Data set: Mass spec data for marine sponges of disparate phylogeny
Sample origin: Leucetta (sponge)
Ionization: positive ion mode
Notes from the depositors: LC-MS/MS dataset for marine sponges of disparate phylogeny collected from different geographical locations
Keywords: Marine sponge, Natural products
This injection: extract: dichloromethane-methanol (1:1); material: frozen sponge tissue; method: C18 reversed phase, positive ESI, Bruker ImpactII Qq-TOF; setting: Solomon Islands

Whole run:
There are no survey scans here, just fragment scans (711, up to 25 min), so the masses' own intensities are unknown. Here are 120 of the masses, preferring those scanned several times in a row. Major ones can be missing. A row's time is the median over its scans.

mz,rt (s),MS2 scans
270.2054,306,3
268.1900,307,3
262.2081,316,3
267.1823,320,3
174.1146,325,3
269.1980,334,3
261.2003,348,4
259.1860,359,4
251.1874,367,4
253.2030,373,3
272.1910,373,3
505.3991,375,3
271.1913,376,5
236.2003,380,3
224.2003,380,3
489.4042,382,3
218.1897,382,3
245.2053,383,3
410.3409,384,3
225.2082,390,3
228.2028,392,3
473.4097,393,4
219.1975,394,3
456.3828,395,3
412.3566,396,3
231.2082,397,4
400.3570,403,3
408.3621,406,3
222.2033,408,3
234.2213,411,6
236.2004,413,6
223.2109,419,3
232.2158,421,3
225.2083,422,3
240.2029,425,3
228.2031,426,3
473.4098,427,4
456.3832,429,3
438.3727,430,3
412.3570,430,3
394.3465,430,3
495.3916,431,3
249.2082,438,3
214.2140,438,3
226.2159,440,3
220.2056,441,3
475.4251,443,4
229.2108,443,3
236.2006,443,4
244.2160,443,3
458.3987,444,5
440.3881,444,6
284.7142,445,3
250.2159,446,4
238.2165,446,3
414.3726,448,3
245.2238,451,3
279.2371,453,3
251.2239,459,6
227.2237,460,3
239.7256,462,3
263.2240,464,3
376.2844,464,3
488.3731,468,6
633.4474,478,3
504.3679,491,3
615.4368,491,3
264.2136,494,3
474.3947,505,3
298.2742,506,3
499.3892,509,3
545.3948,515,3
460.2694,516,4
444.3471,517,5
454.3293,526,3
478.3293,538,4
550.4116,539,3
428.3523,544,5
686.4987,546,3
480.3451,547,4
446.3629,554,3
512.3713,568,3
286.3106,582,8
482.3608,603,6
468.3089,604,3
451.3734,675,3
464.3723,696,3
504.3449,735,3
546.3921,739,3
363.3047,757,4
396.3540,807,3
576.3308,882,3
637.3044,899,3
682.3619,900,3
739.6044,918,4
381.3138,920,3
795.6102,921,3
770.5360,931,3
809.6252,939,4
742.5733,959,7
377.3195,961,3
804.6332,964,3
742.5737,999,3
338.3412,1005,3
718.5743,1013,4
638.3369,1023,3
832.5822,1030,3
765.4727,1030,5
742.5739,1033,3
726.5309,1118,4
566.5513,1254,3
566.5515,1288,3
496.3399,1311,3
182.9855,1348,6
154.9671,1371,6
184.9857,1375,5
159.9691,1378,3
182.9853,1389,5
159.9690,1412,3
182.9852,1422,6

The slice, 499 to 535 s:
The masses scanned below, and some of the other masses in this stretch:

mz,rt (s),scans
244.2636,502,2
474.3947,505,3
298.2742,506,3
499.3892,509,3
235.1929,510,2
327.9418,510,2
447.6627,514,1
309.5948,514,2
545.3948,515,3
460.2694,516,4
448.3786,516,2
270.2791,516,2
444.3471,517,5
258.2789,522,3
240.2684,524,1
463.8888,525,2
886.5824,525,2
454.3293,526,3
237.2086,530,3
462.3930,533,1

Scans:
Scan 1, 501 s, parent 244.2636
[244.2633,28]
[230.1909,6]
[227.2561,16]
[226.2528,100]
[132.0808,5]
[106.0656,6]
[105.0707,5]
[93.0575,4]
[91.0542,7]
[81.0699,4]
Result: A weak lead: SPB 15:0;O, C15H33NO, [M+H]+.
Peak assignments:
- 81.0699 C6H9+
- 226.2528 C15H32N+ (H2O lost)
- 244.2633 precursor

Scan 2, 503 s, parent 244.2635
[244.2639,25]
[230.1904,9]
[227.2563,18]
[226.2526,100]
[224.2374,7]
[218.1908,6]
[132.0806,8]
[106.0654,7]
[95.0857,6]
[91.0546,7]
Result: Likely formula C15H33NO ([M+H]+, ion C15H34NO+).
Peak assignments:
- 95.0857 C7H11+
- 226.2526 C15H32N+ (H2O lost)
- 244.2639 precursor

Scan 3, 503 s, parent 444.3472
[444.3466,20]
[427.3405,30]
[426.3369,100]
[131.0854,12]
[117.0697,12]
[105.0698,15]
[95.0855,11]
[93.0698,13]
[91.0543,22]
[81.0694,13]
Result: Composition C28H46NO3+; not identified further.
Peak assignments:
- 81.0694 C6H9+
- 91.0543 C7H7+
- 93.0698 C7H9+
- 95.0855 C7H11+
- 105.0698 C8H9+
- 117.0697 C9H9+
- 426.3369 C28H44NO2+ (H2O lost)
- 444.3466 precursor

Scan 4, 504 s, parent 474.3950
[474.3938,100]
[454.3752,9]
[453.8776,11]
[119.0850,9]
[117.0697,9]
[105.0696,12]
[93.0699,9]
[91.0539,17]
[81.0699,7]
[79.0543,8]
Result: Likely formula C30H51NO3 ([M+H]+, ion C30H52NO3+).
Peak assignments:
- 79.0543 C6H7+
- 81.0699 C6H9+
- 91.0539 C7H7+
- 93.0699 C7H9+
- 105.0696 C8H9+
- 117.0697 C9H9+
- 119.0850 C9H11+
- 474.3938 precursor

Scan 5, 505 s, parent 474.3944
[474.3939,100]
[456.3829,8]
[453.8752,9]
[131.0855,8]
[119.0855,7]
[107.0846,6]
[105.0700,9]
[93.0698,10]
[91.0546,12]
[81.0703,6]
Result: Likely formula C30H51NO3 ([M+H]+, ion C30H52NO3+).
Peak assignments:
- 81.0703 C6H9+
- 91.0546 C7H7+
- 93.0698 C7H9+
- 105.0700 C8H9+
- 107.0846 C8H11+
- 119.0855 C9H11+
- 456.3829 C30H50NO2+ (H2O lost)
- 474.3939 precursor

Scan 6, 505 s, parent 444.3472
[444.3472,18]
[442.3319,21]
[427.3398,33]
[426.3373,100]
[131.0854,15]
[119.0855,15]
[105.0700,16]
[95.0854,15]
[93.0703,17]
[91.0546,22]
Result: Composition C28H46NO3+; not identified further.
Peak assignments:
- 91.0546 C7H7+
- 93.0703 C7H9+
- 95.0854 C7H11+
- 105.0700 C8H9+
- 119.0855 C9H11+
- 426.3373 C28H44NO2+ (H2O lost)
- 444.3472 precursor

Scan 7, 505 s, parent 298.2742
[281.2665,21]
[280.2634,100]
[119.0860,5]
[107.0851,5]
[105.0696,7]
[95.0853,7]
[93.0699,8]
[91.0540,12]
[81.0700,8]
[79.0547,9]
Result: A weak lead: SPB 18:2;O2, C18H35NO2, [M+H]+.
Peak assignments:
- 79.0547 C6H7+
- 81.0700 C6H9+
- 91.0540 C7H7+
- 93.0699 C7H9+
- 95.0853 C7H11+
- 105.0696 C8H9+
- 107.0851 C8H11+
- 119.0860 C9H11+
- 280.2634 C18H34NO+ (H2O lost)

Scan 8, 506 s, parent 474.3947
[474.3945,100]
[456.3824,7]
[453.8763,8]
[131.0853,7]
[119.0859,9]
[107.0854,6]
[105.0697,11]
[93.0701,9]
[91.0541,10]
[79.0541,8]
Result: Likely formula C30H51NO3 ([M+H]+, ion C30H52NO3+).
Peak assignments:
- 79.0541 C6H7+
- 91.0541 C7H7+
- 93.0701 C7H9+
- 105.0697 C8H9+
- 107.0854 C8H11+
- 119.0859 C9H11+
- 456.3824 C30H50NO2+ (H2O lost)
- 474.3945 precursor

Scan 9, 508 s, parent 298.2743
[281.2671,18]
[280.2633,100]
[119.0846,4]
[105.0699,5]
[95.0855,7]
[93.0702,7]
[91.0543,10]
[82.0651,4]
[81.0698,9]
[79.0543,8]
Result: A weak lead: SPB 18:2;O2, C18H35NO2, [M+H]+.
Peak assignments:
- 79.0543 C6H7+
- 81.0698 C6H9+
- 91.0543 C7H7+
- 93.0702 C7H9+
- 95.0855 C7H11+
- 105.0699 C8H9+
- 119.0846 C9H11+
- 280.2633 C18H34NO+ (H2O lost)

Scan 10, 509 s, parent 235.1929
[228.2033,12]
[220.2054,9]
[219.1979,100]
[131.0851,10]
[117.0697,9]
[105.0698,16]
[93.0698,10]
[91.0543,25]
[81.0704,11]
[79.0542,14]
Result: No formula scored well. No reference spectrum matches.

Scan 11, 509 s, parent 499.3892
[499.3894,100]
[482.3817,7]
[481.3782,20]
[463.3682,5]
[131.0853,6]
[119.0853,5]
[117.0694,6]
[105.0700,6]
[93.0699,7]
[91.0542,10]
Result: Likely formula C31H50N2O3 ([M+H]+, ion C31H51N2O3+).
Peak assignments:
- 91.0542 C7H7+
- 93.0699 C7H9+
- 105.0700 C8H9+
- 117.0694 C9H9+
- 119.0853 C9H11+
- 463.3682 C31H47N2O+ (2 H2O lost)
- 481.3782 C31H49N2O2+ (H2O lost)
- 499.3894 precursor

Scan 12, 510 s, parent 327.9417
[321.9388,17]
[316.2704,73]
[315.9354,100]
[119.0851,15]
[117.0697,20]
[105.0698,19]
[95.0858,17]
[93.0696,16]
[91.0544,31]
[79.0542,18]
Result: Fragments with one fitting formula: 119.0851 C9H11+, 117.0697 C9H9+, 105.0698 C8H9+, 95.0858 C7H11+, 93.0696 C7H9+, 91.0544 C7H7+, 79.0542 C6H7+. Often a marker: 91.0544 (benzyl or tropylium); isomers are possible. No formula scored well. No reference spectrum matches.

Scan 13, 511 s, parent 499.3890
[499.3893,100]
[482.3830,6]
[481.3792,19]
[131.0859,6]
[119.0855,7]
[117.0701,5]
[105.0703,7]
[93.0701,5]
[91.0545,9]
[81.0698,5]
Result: Likely formula C31H50N2O3 ([M+H]+, ion C31H51N2O3+).
Peak assignments:
- 81.0698 C6H9+
- 91.0545 C7H7+
- 93.0701 C7H9+
- 105.0703 C8H9+
- 117.0701 C9H9+
- 119.0855 C9H11+
- 481.3792 C31H49N2O2+ (H2O lost)
- 499.3893 precursor

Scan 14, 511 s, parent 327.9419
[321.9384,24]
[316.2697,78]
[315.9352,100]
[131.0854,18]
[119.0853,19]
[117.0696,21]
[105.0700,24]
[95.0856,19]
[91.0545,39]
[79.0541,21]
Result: Fragments with one fitting formula: 119.0853 C9H11+, 117.0696 C9H9+, 105.0700 C8H9+, 95.0856 C7H11+, 91.0545 C7H7+, 79.0541 C6H7+. Often a marker: 91.0545 (benzyl or tropylium); isomers are possible. No formula scored well. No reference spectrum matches.

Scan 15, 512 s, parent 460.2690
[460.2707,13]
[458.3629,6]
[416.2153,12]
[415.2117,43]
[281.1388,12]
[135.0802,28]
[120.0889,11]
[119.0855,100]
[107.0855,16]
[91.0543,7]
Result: Tentative composition C26H38NO6+. This ion alone may not settle the call.
Peak assignments:
- 91.0543 C7H7+
- 107.0855 C8H11+
- 119.0855 C9H11+
- 135.0802 C9H11O+
- 281.1388 C15H21O5+ (C11H17NO lost)
- 415.2117 C24H31O6+ (C2H7N lost)
- 460.2707 precursor

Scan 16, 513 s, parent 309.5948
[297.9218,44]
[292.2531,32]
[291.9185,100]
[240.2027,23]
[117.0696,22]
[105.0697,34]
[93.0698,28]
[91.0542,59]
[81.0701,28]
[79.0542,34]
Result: Fragments with one fitting formula: 105.0697 C8H9+, 93.0698 C7H9+, 91.0542 C7H7+, 81.0701 C6H9+, 79.0542 C6H7+. Often a marker: 91.0542 (benzyl or tropylium); isomers are possible. No formula scored well. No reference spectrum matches.

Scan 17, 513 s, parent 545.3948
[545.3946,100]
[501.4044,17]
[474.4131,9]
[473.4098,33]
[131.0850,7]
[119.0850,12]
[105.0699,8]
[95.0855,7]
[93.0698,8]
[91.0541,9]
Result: Mass differences fit CO2 to 501.4044. Fragments with one fitting formula: 105.0699 C8H9+, 95.0855 C7H11+, 93.0698 C7H9+, 91.0541 C7H7+. Often a marker: 91.0541 (benzyl or tropylium); isomers are possible. Candidate ion formulas, none certain: C32H53N2O5+ 0.23. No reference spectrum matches.

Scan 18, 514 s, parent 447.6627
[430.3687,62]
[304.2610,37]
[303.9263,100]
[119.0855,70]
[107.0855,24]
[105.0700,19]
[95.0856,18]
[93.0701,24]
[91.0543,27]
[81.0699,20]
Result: Fragments with one fitting formula: 119.0855 C9H11+, 107.0855 C8H11+, 105.0700 C8H9+, 95.0856 C7H11+, 93.0701 C7H9+, 91.0543 C7H7+, 81.0699 C6H9+. Often a marker: 91.0543 (benzyl or tropylium); isomers are possible. No formula scored well. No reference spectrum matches.

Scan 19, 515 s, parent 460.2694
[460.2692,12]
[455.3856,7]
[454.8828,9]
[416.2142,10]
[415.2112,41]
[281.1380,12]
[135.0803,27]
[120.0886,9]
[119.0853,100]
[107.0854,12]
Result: Tentative composition C26H38NO6+. This ion alone may not settle the call.
Peak assignments:
- 107.0854 C8H11+
- 119.0853 C9H11+
- 135.0803 C9H11O+
- 281.1380 C15H21O5+ (C11H17NO lost)
- 415.2112 C24H31O6+ (C2H7N lost)
- 460.2692 precursor

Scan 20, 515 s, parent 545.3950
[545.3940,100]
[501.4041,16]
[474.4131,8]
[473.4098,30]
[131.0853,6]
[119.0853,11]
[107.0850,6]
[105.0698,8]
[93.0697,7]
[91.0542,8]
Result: Mass differences fit CO2 to 501.4041. Fragments with one fitting formula: 119.0853 C9H11+, 105.0698 C8H9+, 93.0697 C7H9+, 91.0542 C7H7+. Often a marker: 91.0542 (benzyl or tropylium); isomers are possible. Candidate ion formulas, none certain: C32H53N2O5+ 0.26. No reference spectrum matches.

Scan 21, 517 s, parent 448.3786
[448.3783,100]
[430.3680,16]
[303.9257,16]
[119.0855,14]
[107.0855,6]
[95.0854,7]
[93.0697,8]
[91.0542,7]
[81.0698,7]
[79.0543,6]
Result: Likely formula C28H49NO3 ([M+H]+, ion C28H50NO3+).
Peak assignments:
- 79.0543 C6H7+
- 81.0698 C6H9+
- 91.0542 C7H7+
- 93.0697 C7H9+
- 95.0854 C7H11+
- 107.0855 C8H11+
- 119.0855 C9H11+
- 430.3680 C28H48NO2+ (H2O lost)
- 448.3783 precursor

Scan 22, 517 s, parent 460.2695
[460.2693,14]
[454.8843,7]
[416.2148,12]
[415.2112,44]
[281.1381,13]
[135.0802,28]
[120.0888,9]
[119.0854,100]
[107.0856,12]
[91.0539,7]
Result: Mass differences fit C2H7N to 415.2112. Fragments with one fitting formula: 119.0854 C9H11+, 107.0856 C8H11+, 91.0539 C7H7+. No formula scored well. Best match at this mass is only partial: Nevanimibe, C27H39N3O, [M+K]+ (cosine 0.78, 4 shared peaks).

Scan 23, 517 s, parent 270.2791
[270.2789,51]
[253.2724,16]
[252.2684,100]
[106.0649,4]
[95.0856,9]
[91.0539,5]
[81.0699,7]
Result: Likely formula C17H35NO ([M+H]+, ion C17H36NO+).
Peak assignments:
- 81.0699 C6H9+
- 95.0856 C7H11+
- 252.2684 C17H34N+ (H2O lost)
- 270.2789 precursor

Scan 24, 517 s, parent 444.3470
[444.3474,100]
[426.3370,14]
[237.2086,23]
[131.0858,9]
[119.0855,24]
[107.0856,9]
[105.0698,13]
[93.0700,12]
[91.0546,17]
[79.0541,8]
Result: Composition C28H46NO3+; not identified further.
Peak assignments:
- 79.0541 C6H7+
- 91.0546 C7H7+
- 93.0700 C7H9+
- 105.0698 C8H9+
- 107.0856 C8H11+
- 119.0855 C9H11+
- 426.3370 C28H44NO2+ (H2O lost)
- 444.3474 precursor

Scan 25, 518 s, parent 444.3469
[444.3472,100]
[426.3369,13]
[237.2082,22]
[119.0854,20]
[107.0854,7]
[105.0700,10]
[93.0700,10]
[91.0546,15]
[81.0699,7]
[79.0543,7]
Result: Composition C28H46NO3+; not identified further.
Peak assignments:
- 79.0543 C6H7+
- 81.0699 C6H9+
- 91.0546 C7H7+
- 93.0700 C7H9+
- 105.0700 C8H9+
- 107.0854 C8H11+
- 119.0854 C9H11+
- 426.3369 C28H44NO2+ (H2O lost)
- 444.3472 precursor

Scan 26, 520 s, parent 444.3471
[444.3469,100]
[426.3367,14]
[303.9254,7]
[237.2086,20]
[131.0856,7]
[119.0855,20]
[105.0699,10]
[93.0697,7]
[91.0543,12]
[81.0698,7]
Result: Composition C28H46NO3+; not identified further.
Peak assignments:
- 81.0698 C6H9+
- 91.0543 C7H7+
- 93.0697 C7H9+
- 105.0699 C8H9+
- 119.0855 C9H11+
- 426.3367 C28H44NO2+ (H2O lost)
- 444.3469 precursor

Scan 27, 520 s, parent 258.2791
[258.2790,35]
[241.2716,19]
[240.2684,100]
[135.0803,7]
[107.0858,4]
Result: Likely formula C16H35NO ([M+H]+, ion C16H36NO+).
Ranked candidates for C16H35NO [M+H]+:
- 14-(dimethylamino)tetradecan-2-ol, CC(O)CCCCCCCCCCCCN(C)C, p=0.06
- 1-aminohexadecan-2-ol, CCCCCCCCCCCCCCC(O)CN, p=0.05
- something else, p=0.89
Peak assignments:
- 240.2684 C16H34N+ (H2O lost)
- 258.2790 precursor

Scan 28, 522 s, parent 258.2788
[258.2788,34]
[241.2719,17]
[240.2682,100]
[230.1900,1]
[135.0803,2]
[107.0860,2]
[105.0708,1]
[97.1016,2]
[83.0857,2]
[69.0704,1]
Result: Likely formula C16H35NO ([M+H]+, ion C16H36NO+).
Ranked candidates for C16H35NO [M+H]+:
- 1-aminohexadecan-2-ol, CCCCCCCCCCCCCCC(O)CN, p=0.22
- CCCCCCCCCCCCC(O)CCCN (in silico), p=0.03
- something else, p=0.75
Peak assignments:
- 240.2682 C16H34N+ (H2O lost)
- 258.2788 precursor

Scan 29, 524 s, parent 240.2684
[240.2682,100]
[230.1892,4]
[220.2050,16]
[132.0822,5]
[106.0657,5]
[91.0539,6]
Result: Tentative composition C16H34N+. Possibly formed in the source.

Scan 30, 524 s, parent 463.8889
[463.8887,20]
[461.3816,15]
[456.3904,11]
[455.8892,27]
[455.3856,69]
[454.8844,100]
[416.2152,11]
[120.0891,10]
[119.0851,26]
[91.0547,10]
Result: Fragments with one fitting formula: 119.0851 C9H11+, 91.0547 C7H7+. No formula scored well. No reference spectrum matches.

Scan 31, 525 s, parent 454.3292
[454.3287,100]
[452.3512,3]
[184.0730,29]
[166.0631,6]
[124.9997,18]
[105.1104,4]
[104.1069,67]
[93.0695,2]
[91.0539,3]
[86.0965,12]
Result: Likely the lipid LPC O-14:0 (C22H48NO6P, [M+H]+).
Peak assignments:
- 86.0965 C5H12N+
- 91.0539 C7H7+
- 104.1069 C5H14NO+
- 124.9997 C2H6O4P+
- 166.0631 C5H13NO3P+
- 184.0730 C5H15NO4P+
- 454.3287 precursor

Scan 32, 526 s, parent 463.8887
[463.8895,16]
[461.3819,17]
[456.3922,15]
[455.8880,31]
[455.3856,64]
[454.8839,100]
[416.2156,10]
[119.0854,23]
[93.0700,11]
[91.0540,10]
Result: Fragments with one fitting formula: 119.0854 C9H11+, 93.0700 C7H9+, 91.0540 C7H7+. No formula scored well. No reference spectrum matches.

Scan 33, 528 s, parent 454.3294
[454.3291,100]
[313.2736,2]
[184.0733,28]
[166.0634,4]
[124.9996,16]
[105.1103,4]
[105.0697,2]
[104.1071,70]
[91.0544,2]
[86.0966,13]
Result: Likely the lipid LPC O-14:0 (C22H48NO6P, [M+H]+).
Peak assignments:
- 86.0966 C5H12N+
- 104.1071 C5H14NO+
- 124.9996 C2H6O4P+
- 166.0634 C5H13NO3P+
- 184.0733 C5H15NO4P+
- 454.3291 precursor

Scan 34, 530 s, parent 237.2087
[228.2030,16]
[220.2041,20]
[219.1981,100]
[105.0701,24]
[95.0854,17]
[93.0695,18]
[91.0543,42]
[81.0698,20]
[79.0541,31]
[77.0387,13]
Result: Mass differences fit H2O to 219.1981. No formula scored well. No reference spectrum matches.

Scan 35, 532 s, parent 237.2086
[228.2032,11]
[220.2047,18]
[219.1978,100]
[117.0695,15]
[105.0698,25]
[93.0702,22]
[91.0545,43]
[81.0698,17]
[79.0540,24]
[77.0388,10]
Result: Mass differences fit H2O to 219.1978. No formula scored well. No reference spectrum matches.

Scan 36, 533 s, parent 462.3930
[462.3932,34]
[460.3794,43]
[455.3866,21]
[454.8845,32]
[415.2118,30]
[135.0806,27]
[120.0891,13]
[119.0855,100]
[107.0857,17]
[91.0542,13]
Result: Fragments with one fitting formula: 119.0855 C9H11+, 107.0857 C8H11+, 91.0542 C7H7+. No formula scored well. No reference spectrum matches.

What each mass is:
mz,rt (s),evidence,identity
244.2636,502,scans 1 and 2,"tentatively SPB 15:0;O, C15H33NO [M+H]+"
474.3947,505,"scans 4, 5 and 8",probably C30H51NO3 [M+H]+
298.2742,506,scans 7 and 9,"tentatively SPB 18:2;O2, C18H35NO2 [M+H]+"
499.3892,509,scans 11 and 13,probably C31H50N2O3 [M+H]+
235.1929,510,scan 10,unassigned
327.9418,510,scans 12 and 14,unassigned
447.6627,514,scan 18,unassigned
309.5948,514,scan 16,unassigned
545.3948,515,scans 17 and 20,unassigned
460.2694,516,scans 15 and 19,tentatively C26H38NO6+
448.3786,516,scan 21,probably C28H49NO3 [M+H]+
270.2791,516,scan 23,probably C17H35NO [M+H]+
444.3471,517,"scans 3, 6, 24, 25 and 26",C28H46NO3+
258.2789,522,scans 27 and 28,probably C16H35NO [M+H]+
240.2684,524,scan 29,tentatively C16H34N+
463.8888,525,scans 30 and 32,unassigned
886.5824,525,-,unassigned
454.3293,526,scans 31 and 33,"likely LPC O-14:0, C22H48NO6P [M+H]+"
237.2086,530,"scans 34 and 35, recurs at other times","unassigned (perhaps background, or a peak's tail)"
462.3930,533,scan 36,unassigned